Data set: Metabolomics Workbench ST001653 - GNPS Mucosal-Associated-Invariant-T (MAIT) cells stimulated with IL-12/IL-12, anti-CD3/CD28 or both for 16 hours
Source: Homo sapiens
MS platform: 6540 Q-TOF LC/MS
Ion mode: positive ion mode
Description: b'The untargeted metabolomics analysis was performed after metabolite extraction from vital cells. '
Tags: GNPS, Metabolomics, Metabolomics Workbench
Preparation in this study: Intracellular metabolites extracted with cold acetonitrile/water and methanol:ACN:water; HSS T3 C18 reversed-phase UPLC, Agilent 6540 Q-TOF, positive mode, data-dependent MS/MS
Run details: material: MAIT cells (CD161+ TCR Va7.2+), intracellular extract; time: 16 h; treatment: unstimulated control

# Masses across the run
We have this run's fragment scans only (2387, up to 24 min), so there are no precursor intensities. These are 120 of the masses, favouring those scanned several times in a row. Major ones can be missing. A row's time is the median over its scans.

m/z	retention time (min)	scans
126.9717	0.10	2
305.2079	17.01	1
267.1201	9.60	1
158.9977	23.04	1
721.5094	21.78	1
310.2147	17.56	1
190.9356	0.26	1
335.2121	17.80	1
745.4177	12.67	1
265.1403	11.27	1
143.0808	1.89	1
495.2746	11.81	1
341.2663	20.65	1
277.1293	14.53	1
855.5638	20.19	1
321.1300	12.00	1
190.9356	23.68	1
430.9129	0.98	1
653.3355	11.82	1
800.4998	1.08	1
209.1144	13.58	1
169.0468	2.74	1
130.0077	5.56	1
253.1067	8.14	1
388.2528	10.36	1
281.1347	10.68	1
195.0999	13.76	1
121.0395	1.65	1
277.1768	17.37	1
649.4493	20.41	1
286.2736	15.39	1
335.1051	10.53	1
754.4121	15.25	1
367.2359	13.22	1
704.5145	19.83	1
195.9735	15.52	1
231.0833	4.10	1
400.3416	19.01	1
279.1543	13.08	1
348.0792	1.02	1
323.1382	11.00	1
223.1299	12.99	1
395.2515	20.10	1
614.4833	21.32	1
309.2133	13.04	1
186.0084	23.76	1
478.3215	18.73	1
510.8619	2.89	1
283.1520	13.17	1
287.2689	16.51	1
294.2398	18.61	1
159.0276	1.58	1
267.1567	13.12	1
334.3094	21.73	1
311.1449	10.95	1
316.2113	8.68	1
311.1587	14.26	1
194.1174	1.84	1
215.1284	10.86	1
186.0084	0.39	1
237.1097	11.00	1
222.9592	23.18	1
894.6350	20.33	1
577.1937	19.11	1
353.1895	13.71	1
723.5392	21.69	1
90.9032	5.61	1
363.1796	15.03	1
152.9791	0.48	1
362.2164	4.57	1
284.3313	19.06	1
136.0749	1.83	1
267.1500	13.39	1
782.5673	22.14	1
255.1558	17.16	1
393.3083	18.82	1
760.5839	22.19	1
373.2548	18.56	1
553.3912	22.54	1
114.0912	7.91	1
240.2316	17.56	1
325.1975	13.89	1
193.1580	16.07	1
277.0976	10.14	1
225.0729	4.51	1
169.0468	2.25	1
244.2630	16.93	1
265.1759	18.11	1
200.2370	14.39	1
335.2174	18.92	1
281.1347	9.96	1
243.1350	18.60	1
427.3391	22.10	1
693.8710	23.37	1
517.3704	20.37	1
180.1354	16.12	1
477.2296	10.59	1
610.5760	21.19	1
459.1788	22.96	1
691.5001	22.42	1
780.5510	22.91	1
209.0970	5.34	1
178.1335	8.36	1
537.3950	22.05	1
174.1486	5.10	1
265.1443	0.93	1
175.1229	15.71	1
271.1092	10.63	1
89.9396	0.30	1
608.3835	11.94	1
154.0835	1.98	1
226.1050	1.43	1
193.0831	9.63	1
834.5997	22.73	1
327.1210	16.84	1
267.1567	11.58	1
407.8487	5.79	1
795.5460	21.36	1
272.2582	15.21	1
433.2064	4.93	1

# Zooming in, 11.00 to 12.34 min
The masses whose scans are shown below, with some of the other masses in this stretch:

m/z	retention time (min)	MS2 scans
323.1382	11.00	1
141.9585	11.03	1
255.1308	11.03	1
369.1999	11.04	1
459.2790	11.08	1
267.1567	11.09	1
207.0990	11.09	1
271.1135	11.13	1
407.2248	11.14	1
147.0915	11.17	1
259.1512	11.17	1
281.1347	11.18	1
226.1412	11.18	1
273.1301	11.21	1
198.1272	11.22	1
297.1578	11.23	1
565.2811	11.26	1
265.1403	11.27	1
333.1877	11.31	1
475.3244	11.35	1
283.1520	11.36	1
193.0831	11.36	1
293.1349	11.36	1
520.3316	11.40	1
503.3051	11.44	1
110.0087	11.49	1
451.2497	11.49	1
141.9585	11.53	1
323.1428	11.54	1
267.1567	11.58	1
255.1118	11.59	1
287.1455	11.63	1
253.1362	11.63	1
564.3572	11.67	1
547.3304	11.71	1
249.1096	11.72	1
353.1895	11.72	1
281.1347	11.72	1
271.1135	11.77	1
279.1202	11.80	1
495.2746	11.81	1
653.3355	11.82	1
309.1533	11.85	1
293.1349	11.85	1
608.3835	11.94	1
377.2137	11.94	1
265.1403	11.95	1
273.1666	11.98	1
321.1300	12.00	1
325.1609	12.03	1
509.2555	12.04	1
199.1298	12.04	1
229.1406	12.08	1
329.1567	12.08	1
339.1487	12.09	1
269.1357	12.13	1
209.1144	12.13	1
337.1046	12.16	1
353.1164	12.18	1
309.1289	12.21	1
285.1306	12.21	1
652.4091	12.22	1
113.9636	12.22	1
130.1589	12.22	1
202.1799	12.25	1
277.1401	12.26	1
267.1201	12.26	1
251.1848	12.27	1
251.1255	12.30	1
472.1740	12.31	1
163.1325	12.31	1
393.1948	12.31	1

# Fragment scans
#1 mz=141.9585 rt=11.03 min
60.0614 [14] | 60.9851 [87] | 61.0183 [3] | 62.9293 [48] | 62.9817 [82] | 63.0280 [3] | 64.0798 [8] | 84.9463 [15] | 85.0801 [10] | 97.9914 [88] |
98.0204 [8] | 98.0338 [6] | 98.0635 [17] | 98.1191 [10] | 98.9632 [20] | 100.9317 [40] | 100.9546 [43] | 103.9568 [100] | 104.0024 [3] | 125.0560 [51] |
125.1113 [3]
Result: Likely inorganic or metal-containing ion. A better scan would help confirm this.

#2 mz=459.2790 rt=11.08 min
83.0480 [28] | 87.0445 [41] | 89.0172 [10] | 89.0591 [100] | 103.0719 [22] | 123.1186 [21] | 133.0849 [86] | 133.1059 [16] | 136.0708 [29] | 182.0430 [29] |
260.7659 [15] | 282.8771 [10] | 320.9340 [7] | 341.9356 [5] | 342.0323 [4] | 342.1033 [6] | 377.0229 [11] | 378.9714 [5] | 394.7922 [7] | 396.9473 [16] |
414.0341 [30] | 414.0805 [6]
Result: [M+H]+ of C20H42O11, probably decaethylene glycol, OCCOCCOCCOCCOCCOCCOCCOCCOCCOCCO.

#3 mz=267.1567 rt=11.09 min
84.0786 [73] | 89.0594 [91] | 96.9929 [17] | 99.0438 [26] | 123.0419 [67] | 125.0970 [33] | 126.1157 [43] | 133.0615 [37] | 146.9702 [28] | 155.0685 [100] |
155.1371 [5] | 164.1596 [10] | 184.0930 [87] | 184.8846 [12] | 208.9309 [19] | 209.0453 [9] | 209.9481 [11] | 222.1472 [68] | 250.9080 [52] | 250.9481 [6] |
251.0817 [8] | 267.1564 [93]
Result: Best ion formula, uncertain: C13H24NaO4+.

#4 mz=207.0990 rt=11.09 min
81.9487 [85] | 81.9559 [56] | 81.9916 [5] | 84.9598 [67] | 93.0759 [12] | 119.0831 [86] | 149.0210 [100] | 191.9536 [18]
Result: Best ion formula, uncertain: C10H16NaO3+. Much of the strong signal is not assigned to this ion.

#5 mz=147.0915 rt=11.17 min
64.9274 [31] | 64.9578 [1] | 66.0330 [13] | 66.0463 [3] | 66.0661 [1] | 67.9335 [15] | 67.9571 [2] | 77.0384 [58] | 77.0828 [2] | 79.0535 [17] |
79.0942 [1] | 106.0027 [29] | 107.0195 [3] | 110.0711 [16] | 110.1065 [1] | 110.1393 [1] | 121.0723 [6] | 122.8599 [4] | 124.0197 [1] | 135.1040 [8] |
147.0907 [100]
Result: Ion C9H11N2+, likely [M+H]+ of C9H10N2; structure open.

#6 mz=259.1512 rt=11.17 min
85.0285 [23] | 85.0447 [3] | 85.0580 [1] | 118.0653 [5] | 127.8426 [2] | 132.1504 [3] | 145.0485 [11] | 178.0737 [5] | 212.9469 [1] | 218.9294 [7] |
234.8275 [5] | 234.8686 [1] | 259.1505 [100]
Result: No annotation.

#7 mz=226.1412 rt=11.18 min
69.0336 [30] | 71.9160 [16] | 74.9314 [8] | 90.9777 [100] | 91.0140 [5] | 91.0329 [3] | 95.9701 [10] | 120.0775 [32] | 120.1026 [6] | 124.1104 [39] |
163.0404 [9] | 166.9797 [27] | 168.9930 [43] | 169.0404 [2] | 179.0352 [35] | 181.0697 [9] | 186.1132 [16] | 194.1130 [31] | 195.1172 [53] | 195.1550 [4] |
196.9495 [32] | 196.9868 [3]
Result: Unassigned.

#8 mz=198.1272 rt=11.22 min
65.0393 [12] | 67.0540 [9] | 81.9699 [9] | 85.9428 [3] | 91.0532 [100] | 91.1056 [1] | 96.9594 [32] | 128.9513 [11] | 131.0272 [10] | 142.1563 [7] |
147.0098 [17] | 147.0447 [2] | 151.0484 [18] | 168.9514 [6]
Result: Best ion formula, uncertain: C14H16N+.
Fragment ions:
91.0532 C7H7+
67.0540 C5H7+
65.0393 C5H5+

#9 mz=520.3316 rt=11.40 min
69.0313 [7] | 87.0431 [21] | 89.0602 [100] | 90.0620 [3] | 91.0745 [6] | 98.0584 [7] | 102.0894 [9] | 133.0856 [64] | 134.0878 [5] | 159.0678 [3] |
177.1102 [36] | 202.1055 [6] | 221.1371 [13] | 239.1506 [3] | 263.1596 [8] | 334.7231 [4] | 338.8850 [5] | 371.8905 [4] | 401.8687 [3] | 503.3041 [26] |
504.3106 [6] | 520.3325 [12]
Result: Best structure, with high confidence: undecaethylene glycol, OCCOCCOCCOCCOCCOCCOCCOCCOCCOCCOCCO (C22H46O12, [M+NH4]+).
Possible structures for C22H46O12 [M+NH4]+ (probability):
undecaethylene glycol, OCCOCCOCCOCCOCCOCCOCCOCCOCCOCCOCCO: 0.92
not listed: 0.08
Fragment ions:
520.3325 C22H50NO12+ precursor
503.3041 C22H47O12+ (NH3 lost)
221.1371 C10H21O5+ (*CCOCCOCCOCCOCCO)
133.0856 C6H13O3+ (*CCOCCOCCO)
91.0745 C4H11O2+ (*CCOCCO)
89.0602 C4H9O2+ (*CCOCCO)
87.0431 C4H7O2+

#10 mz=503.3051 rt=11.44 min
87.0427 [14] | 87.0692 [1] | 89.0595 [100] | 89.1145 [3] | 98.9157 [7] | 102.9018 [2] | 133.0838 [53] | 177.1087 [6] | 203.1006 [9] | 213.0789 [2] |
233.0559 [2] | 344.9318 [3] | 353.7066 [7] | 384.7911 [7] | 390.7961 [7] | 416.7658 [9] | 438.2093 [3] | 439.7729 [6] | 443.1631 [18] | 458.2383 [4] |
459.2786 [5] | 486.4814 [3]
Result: Elutes with scan 9, and the two masses fit one molecule, C22H46O12, as [M+NH4]+ there and [M+H]+ here. [M+H]+ of C22H46O12, probably undecaethylene glycol, OCCOCCOCCOCCOCCOCCOCCOCCOCCOCCOCCO. Likely class: Organooxygen compounds. A better scan would help confirm this.
Possible structures for C22H46O12 [M+H]+ (probability):
undecaethylene glycol, OCCOCCOCCOCCOCCOCCOCCOCCOCCOCCOCCO: 0.79
not listed: 0.21
Fragment ions:
459.2786 C20H43O11+ (C2H4O lost)
89.0595 C4H9O2+ (*CCOCCO)

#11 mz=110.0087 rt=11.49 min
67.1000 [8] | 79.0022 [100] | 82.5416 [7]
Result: Likely inorganic or metal-containing ion. A better scan would help confirm this.

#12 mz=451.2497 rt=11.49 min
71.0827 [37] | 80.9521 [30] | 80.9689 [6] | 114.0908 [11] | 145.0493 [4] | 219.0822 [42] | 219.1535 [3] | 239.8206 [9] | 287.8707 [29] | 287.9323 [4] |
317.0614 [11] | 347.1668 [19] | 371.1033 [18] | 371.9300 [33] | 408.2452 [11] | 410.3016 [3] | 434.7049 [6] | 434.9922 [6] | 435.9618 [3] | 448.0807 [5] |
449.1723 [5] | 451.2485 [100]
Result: Best ion formula, uncertain: C19H40NaO10+. This ion alone may not settle the call. Much of the strong signal is not assigned to this ion.

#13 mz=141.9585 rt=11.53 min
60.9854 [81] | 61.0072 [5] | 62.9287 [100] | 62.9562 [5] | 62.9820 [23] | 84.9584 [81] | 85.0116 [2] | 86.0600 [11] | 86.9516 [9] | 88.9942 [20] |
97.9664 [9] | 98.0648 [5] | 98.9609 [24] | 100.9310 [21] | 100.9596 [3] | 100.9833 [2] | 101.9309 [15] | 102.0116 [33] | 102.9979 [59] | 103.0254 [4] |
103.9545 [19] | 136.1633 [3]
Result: Likely inorganic or metal-containing ion.

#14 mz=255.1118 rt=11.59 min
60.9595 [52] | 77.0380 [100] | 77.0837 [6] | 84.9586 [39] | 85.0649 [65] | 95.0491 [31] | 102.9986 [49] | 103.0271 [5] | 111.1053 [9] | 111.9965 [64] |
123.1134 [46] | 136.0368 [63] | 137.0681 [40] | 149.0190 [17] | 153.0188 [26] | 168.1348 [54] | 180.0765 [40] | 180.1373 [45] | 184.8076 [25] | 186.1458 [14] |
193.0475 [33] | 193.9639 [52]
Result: No confident match or formula.

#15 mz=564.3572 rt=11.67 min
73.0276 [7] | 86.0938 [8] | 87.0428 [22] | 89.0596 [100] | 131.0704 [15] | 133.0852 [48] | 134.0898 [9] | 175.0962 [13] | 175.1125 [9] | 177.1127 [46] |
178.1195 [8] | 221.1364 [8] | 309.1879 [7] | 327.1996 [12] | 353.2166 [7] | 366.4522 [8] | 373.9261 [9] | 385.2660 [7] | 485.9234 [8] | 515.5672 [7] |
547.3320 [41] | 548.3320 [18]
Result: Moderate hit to dodecaethylene glycol, OCCOCCOCCOCCOCCOCCOCCOCCOCCOCCOCCOCCO; C24H50O13 as [M+NH4]+. The formula is firmer than the structure.
Fragment ions:
547.3320 C24H51O13+ (NH3 lost)
177.1127 C8H17O4+
175.1125 C12H15O+
175.0962 C8H15O4+
133.0852 C6H13O3+
131.0704 C6H11O3+
89.0596 C4H9O2+

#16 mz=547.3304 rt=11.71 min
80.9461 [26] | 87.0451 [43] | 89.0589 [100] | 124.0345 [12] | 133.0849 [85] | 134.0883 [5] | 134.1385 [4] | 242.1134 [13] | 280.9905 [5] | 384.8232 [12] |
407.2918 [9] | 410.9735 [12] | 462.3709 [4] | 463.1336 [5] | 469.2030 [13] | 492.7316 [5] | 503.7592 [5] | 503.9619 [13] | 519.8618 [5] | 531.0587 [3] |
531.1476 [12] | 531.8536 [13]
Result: Comes out with scan 15, and the two masses fit one molecule, C24H50O13, as [M+NH4]+ there and [M+H]+ here. [M+H]+ of C24H50O13, probably dodecaethylene glycol, OCCOCCOCCOCCOCCOCCOCCOCCOCCOCCOCCOCCO.
Possible structures for C24H50O13 [M+H]+ (probability):
dodecaethylene glycol, OCCOCCOCCOCCOCCOCCOCCOCCOCCOCCOCCOCCO: 0.83
not listed: 0.17
Fragment ions:
242.1134 C12H18O5+•
133.0849 C6H13O3+ (*CCOCCOCCO)
89.0589 C4H9O2+ (*CCOCCO)

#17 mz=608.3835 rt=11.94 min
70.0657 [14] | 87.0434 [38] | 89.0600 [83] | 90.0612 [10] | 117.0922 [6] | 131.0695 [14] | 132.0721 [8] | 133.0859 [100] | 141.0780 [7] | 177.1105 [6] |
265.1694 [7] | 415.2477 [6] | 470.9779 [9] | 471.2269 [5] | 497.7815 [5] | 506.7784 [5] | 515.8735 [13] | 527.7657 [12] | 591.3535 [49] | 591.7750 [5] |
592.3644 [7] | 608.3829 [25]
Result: Best structure, with high confidence: HO-PEG13-OH, OCCOCCOCCOCCOCCOCCOCCOCCOCCOCCOCCOCCOCCO (C26H54O14, [M+NH4]+).
Possible structures for C26H54O14 [M+NH4]+ (probability):
HO-PEG13-OH, OCCOCCOCCOCCOCCOCCOCCOCCOCCOCCOCCOCCOCCO: 1.00
not listed: 0.00
Fragment ions:
608.3829 C26H58NO14+ precursor
133.0859 C6H13O3+ (*CCOCCOCCO)
131.0695 C6H11O3+
89.0600 C4H9O2+ (*CCOCCO)
87.0434 C4H7O2+

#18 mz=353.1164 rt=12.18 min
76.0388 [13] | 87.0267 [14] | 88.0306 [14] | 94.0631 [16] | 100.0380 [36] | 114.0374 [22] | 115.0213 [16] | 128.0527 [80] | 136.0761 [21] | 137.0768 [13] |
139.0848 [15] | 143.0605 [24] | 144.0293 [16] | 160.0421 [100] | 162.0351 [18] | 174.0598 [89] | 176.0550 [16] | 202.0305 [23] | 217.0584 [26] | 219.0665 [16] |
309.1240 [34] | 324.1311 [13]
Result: Best ion formula, uncertain: C16H21N2O5S+.
Possible structures for C16H20N2O5S [M+H]+ (probability):
Benzylpenicilloic acid, CC1(C)SC(C(NC(=O)Cc2ccccc2)C(=O)O)NC1C(=O)O: 0.29
CC1(C)SC(C(C=O)NC(=O)C(O)c2ccccc2)NC1C(=O)O (in silico): 0.03
not listed: 0.68
Fragment ions:
219.0665 C15H9NO+•
176.0550 C6H10NO5+
160.0421 C6H10NO2S+
144.0293 C5H6NO4+
143.0605 C9H7N2+
136.0761 C8H10NO+
128.0527 C6H10NS+
115.0213 C5H7OS+
114.0374 C5H8NS+
88.0306 C7H4+•
87.0267 C4H7S+
76.0388 C2H6NO2+

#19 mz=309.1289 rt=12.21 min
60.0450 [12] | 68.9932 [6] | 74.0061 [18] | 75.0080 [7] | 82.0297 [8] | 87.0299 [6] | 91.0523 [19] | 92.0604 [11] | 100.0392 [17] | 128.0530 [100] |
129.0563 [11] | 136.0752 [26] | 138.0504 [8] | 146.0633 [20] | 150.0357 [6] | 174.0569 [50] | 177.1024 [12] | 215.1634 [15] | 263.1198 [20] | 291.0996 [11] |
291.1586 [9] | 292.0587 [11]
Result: [M+H]+ of C15H20N2O3S, probably benzylpenilloic acid, CC1(C)SC(CNC(=O)Cc2ccccc2)NC1C(=O)O.
Possible structures for C15H20N2O3S [M+H]+ (probability):
benzylpenilloic acid, CC1(C)SC(CNC(=O)Cc2ccccc2)NC1C(=O)O: 0.74
not listed: 0.26
Fragment ions:
263.1198 C14H19N2OS+ (CH2O2 lost)
177.1024 C10H13N2O+
146.0633 C6H12NOS+
136.0752 C8H10NO+ (*NC(=O)Cc1ccccc1)
128.0530 C6H10NS+
100.0392 C4H6NO2+
74.0061 C2H4NS+
60.0450 C2H6NO+

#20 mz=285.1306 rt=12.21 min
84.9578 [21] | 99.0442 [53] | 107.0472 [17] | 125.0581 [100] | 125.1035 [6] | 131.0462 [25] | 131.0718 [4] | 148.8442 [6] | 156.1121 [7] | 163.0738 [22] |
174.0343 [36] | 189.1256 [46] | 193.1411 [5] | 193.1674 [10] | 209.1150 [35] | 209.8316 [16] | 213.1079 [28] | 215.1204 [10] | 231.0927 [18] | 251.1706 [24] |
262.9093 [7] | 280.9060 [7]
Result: Unknown.

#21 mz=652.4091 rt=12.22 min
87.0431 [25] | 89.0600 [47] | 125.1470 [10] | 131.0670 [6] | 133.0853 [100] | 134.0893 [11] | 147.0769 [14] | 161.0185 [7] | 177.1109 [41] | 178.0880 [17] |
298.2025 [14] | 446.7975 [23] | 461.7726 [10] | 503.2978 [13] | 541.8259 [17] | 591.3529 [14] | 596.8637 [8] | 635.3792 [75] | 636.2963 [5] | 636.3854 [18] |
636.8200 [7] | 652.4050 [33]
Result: [M+NH4]+ of C28H58O15, probably HO-PEG14-OH, OCCOCCOCCOCCOCCOCCOCCOCCOCCOCCOCCOCCOCCOCCO. Likely class: Organooxygen compounds.
Possible structures for C28H58O15 [M+NH4]+ (probability):
HO-PEG14-OH, OCCOCCOCCOCCOCCOCCOCCOCCOCCOCCOCCOCCOCCOCCO: 0.83
not listed: 0.17
Fragment ions:
652.4050 C28H62NO15+ precursor
298.2025 C16H28NO4+
177.1109 C8H17O4+ (*CCOCCOCCOCCO)
133.0853 C6H13O3+ (*CCOCCOCCO)
89.0600 C4H9O2+ (*CCOCCO)
87.0431 C4H7O2+

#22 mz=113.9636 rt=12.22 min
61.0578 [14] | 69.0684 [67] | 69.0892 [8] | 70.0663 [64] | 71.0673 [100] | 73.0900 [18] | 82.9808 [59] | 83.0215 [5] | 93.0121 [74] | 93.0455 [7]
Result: Likely inorganic or metal-containing ion. A better scan would help confirm this.

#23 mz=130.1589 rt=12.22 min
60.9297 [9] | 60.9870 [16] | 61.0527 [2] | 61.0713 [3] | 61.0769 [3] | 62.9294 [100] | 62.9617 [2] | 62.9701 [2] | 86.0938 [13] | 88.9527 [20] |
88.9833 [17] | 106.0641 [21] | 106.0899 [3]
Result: Best ion formula, uncertain: C8H20N+. Much of the strong signal is not assigned to this ion.

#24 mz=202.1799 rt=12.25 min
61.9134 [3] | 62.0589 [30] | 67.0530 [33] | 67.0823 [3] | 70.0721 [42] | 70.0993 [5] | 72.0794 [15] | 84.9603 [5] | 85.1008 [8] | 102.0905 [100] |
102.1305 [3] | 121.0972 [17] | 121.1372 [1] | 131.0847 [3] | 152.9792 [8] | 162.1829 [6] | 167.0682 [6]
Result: [M+H]+ of C11H23NO2, probably 4-Hydroxy-1-(2-hydroxyethyl)-2,2,6,6-tetramethylpiperidine, CC1(C)CC(O)CC(C)(C)N1CCO.

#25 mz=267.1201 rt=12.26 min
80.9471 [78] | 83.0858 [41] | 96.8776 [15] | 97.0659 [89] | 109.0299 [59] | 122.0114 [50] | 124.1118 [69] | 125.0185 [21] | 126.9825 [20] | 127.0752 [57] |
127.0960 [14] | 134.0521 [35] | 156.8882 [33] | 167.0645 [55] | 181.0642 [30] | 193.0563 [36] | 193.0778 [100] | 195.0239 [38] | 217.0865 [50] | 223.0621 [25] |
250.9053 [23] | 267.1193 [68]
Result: No annotation.

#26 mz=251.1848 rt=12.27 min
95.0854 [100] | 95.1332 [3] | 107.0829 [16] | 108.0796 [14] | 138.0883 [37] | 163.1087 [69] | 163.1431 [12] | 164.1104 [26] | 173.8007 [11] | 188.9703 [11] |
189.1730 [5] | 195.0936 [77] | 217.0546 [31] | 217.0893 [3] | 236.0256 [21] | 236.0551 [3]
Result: Not annotated.

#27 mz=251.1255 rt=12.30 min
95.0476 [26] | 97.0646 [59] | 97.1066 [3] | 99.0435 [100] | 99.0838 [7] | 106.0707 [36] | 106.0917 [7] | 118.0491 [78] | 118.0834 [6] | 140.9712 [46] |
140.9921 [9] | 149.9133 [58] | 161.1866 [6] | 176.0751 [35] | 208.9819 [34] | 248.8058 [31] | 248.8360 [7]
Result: Best ion formula, uncertain: C12H20NaO4+. A better scan would help confirm this. Much of the strong signal is not assigned to this ion.

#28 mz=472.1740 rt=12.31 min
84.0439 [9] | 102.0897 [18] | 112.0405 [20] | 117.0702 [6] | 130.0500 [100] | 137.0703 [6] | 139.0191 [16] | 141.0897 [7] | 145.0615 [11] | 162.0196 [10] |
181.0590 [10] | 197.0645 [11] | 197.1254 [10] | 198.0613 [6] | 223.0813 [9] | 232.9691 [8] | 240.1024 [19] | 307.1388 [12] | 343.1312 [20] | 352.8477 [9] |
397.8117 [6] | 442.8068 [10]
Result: Best ion formula, uncertain: C20H30N3O8S+.
Fragment ions:
343.1312 C15H23N2O5S+
307.1388 C13H23O8+
223.0813 C8H15O7+
198.0613 C5H12NO7+
197.0645 C6H13O7+
145.0615 C5H9N2O3+
139.0191 C5H5N3S+•
137.0703 C7H9N2O+
130.0500 C5H8NO3+
117.0702 C9H9+
84.0439 C4H6NO+

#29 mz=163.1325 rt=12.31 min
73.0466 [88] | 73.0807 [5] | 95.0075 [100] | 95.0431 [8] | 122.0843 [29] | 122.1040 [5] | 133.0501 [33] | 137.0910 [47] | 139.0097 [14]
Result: Best ion formula, uncertain: C8H19O3+. Much of the strong signal is not assigned to this ion.

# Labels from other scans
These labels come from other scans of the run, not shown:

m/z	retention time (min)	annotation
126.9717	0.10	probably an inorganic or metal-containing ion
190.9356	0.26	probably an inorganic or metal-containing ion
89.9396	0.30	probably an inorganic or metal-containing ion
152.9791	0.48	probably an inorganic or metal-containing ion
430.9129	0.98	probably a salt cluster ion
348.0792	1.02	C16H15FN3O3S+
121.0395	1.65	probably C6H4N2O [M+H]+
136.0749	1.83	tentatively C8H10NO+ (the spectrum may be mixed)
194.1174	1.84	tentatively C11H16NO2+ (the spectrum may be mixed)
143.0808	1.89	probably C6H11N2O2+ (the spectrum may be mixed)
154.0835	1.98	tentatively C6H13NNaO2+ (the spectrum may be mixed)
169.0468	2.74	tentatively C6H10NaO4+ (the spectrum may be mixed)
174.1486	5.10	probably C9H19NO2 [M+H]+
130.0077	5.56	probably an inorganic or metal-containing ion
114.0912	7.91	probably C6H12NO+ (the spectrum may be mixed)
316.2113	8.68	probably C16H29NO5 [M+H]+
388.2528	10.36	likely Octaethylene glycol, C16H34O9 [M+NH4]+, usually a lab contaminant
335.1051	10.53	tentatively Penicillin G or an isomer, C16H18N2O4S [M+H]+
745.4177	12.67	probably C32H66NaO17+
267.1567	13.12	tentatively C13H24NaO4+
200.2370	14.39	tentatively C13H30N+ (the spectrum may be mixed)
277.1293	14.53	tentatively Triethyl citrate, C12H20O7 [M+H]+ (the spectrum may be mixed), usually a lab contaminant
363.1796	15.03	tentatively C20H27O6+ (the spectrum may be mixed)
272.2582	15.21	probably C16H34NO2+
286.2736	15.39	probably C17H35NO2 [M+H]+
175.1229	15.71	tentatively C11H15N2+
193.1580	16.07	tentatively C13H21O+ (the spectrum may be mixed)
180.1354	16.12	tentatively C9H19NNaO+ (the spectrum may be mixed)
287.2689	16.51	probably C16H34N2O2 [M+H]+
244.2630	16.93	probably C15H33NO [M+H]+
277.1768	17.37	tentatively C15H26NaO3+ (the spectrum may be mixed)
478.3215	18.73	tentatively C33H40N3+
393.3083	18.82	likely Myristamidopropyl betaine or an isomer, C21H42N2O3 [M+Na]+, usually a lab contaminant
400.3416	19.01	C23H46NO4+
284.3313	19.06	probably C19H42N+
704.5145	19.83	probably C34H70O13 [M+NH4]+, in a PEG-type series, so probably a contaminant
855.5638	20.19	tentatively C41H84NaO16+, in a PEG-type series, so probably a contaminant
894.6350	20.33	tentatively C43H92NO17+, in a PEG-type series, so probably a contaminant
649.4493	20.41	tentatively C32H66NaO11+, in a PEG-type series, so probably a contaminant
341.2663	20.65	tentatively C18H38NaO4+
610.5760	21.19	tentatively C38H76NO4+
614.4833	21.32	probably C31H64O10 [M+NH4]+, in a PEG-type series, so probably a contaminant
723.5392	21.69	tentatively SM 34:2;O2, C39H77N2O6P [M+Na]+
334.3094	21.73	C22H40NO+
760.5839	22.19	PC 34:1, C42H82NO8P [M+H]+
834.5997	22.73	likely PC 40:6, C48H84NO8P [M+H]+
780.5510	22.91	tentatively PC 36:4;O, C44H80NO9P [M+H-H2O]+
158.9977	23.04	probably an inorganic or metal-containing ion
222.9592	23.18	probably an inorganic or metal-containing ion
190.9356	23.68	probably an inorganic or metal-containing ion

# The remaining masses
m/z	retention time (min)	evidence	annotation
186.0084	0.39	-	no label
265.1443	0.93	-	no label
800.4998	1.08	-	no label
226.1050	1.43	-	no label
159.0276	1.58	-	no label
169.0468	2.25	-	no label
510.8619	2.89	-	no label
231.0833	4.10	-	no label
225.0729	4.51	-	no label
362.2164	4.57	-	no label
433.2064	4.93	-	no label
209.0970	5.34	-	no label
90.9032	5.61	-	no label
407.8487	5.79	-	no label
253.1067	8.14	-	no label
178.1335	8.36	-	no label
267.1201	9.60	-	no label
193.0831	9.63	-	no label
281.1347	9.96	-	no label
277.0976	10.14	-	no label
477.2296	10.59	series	probably a PEG-type polymer or detergent, one of a series 44.026 Da apart in neutral mass
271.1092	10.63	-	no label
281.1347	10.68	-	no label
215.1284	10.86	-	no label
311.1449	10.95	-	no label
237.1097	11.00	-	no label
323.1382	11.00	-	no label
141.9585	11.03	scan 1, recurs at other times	probably an inorganic or metal-containing ion (perhaps background, or a peak's tail)
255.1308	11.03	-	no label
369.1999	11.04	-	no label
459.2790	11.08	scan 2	likely decaethylene glycol, C20H42O11 [M+H]+, usually a lab contaminant
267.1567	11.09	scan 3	tentatively C13H24NaO4+
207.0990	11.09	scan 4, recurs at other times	tentatively C10H16NaO3+ (the spectrum may be mixed) (perhaps background, or a peak's tail)
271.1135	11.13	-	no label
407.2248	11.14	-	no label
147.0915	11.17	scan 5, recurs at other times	probably C9H10N2 [M+H]+ (perhaps background, or a peak's tail)
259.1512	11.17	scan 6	no label
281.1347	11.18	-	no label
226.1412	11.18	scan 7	no label
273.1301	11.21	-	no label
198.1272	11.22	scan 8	tentatively C14H16N+
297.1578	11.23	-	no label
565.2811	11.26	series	probably a PEG-type polymer or detergent, one of a series 44.026 Da apart in neutral mass
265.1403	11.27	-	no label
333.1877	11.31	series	probably a PEG-type polymer or detergent, one of a series 44.026 Da apart in neutral mass
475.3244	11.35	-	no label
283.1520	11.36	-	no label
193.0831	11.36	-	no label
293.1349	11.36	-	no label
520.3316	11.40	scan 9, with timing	probably [M+NH4]+ of the molecule that gives 503.3051 (likely undecaethylene glycol), usually a lab contaminant
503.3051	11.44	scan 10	likely undecaethylene glycol, C22H46O12 [M+H]+, usually a lab contaminant
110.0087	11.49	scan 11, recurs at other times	probably an inorganic or metal-containing ion (perhaps background, or a peak's tail)
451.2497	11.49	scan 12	tentatively C19H40NaO10+ (the spectrum may be mixed)
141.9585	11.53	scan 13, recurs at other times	probably an inorganic or metal-containing ion (perhaps background, or a peak's tail)
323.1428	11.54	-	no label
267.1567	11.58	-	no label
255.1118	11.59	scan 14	no label
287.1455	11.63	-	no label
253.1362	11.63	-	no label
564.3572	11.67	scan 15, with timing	probably [M+NH4]+ of the molecule that gives 547.3304 (likely dodecaethylene glycol), usually a lab contaminant
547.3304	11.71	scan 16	likely dodecaethylene glycol, C24H50O13 [M+H]+, usually a lab contaminant
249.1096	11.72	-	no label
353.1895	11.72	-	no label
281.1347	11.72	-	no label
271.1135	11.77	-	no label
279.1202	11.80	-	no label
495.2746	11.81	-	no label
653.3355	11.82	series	probably a PEG-type polymer or detergent, one of a series 44.026 Da apart in neutral mass
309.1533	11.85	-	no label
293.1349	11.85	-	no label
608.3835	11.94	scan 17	HO-PEG13-OH, C26H54O14 [M+NH4]+, usually a lab contaminant
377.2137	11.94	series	probably a PEG-type polymer or detergent, one of a series 44.026 Da apart in neutral mass
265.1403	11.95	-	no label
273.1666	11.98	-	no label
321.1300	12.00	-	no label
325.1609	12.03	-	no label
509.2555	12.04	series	probably a PEG-type polymer or detergent, one of a series 44.026 Da apart in neutral mass
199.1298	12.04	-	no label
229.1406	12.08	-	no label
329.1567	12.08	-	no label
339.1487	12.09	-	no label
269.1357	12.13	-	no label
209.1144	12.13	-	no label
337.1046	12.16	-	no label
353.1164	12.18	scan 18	tentatively C16H21N2O5S+
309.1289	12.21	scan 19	likely benzylpenilloic acid, C15H20N2O3S [M+H]+
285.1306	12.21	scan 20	no label
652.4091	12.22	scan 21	likely HO-PEG14-OH, C28H58O15 [M+NH4]+, usually a lab contaminant
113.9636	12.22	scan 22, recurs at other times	probably an inorganic or metal-containing ion (perhaps background, or a peak's tail)
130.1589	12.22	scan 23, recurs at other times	tentatively C8H20N+ (the spectrum may be mixed) (perhaps background, or a peak's tail)
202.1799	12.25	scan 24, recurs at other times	likely 4-Hydroxy-1-(2-hydroxyethyl)-2,2,6,6-tetramethylpiperidine, C11H23NO2 [M+H]+, usually a lab contaminant (perhaps background, or a peak's tail)
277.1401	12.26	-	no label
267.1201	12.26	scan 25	no label
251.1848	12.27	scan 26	no label
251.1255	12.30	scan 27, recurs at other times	tentatively C12H20NaO4+ (the spectrum may be mixed) (perhaps background, or a peak's tail)
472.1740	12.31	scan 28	tentatively C20H30N3O8S+
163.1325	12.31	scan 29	tentatively C8H19O3+ (the spectrum may be mixed)
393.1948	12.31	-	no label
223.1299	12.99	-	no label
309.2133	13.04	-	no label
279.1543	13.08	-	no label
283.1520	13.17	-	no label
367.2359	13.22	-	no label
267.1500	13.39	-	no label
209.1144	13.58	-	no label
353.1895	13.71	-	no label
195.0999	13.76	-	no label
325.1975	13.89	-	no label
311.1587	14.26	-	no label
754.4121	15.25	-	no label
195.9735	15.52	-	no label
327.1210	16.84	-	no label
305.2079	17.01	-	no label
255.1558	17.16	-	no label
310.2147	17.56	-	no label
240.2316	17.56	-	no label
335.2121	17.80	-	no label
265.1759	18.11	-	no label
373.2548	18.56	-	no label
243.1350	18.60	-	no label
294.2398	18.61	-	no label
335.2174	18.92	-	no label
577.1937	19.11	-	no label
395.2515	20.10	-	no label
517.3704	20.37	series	probably a PEG-type polymer or detergent, one of a series 44.026 Da apart in neutral mass
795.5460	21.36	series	probably a PEG-type polymer or detergent, one of a series 44.026 Da apart in neutral mass
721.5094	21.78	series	probably a PEG-type polymer or detergent, one of a series 44.026 Da apart in neutral mass
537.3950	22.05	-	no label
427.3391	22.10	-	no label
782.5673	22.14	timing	probably [M+Na]+ of the molecule that gives 760.5839 (PC 34:1)
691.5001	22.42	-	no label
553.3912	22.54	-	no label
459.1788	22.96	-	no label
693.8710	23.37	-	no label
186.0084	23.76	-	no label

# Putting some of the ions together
- At 11.44 min, 2 masses probably come from one molecule, likely undecaethylene glycol (C22H46O12), usually a lab contaminant: 503.3051 [M+H]+ and 520.3316 [M+NH4]+.
- At 11.71 min, 2 masses probably come from one molecule, likely dodecaethylene glycol (C24H50O13), usually a lab contaminant: 547.3304 [M+H]+ and 564.3572 [M+NH4]+.
- At 22.19 min, 2 masses probably come from one molecule, PC 34:1 (C42H82NO8P): 760.5839 [M+H]+ and 782.5673 [M+Na]+.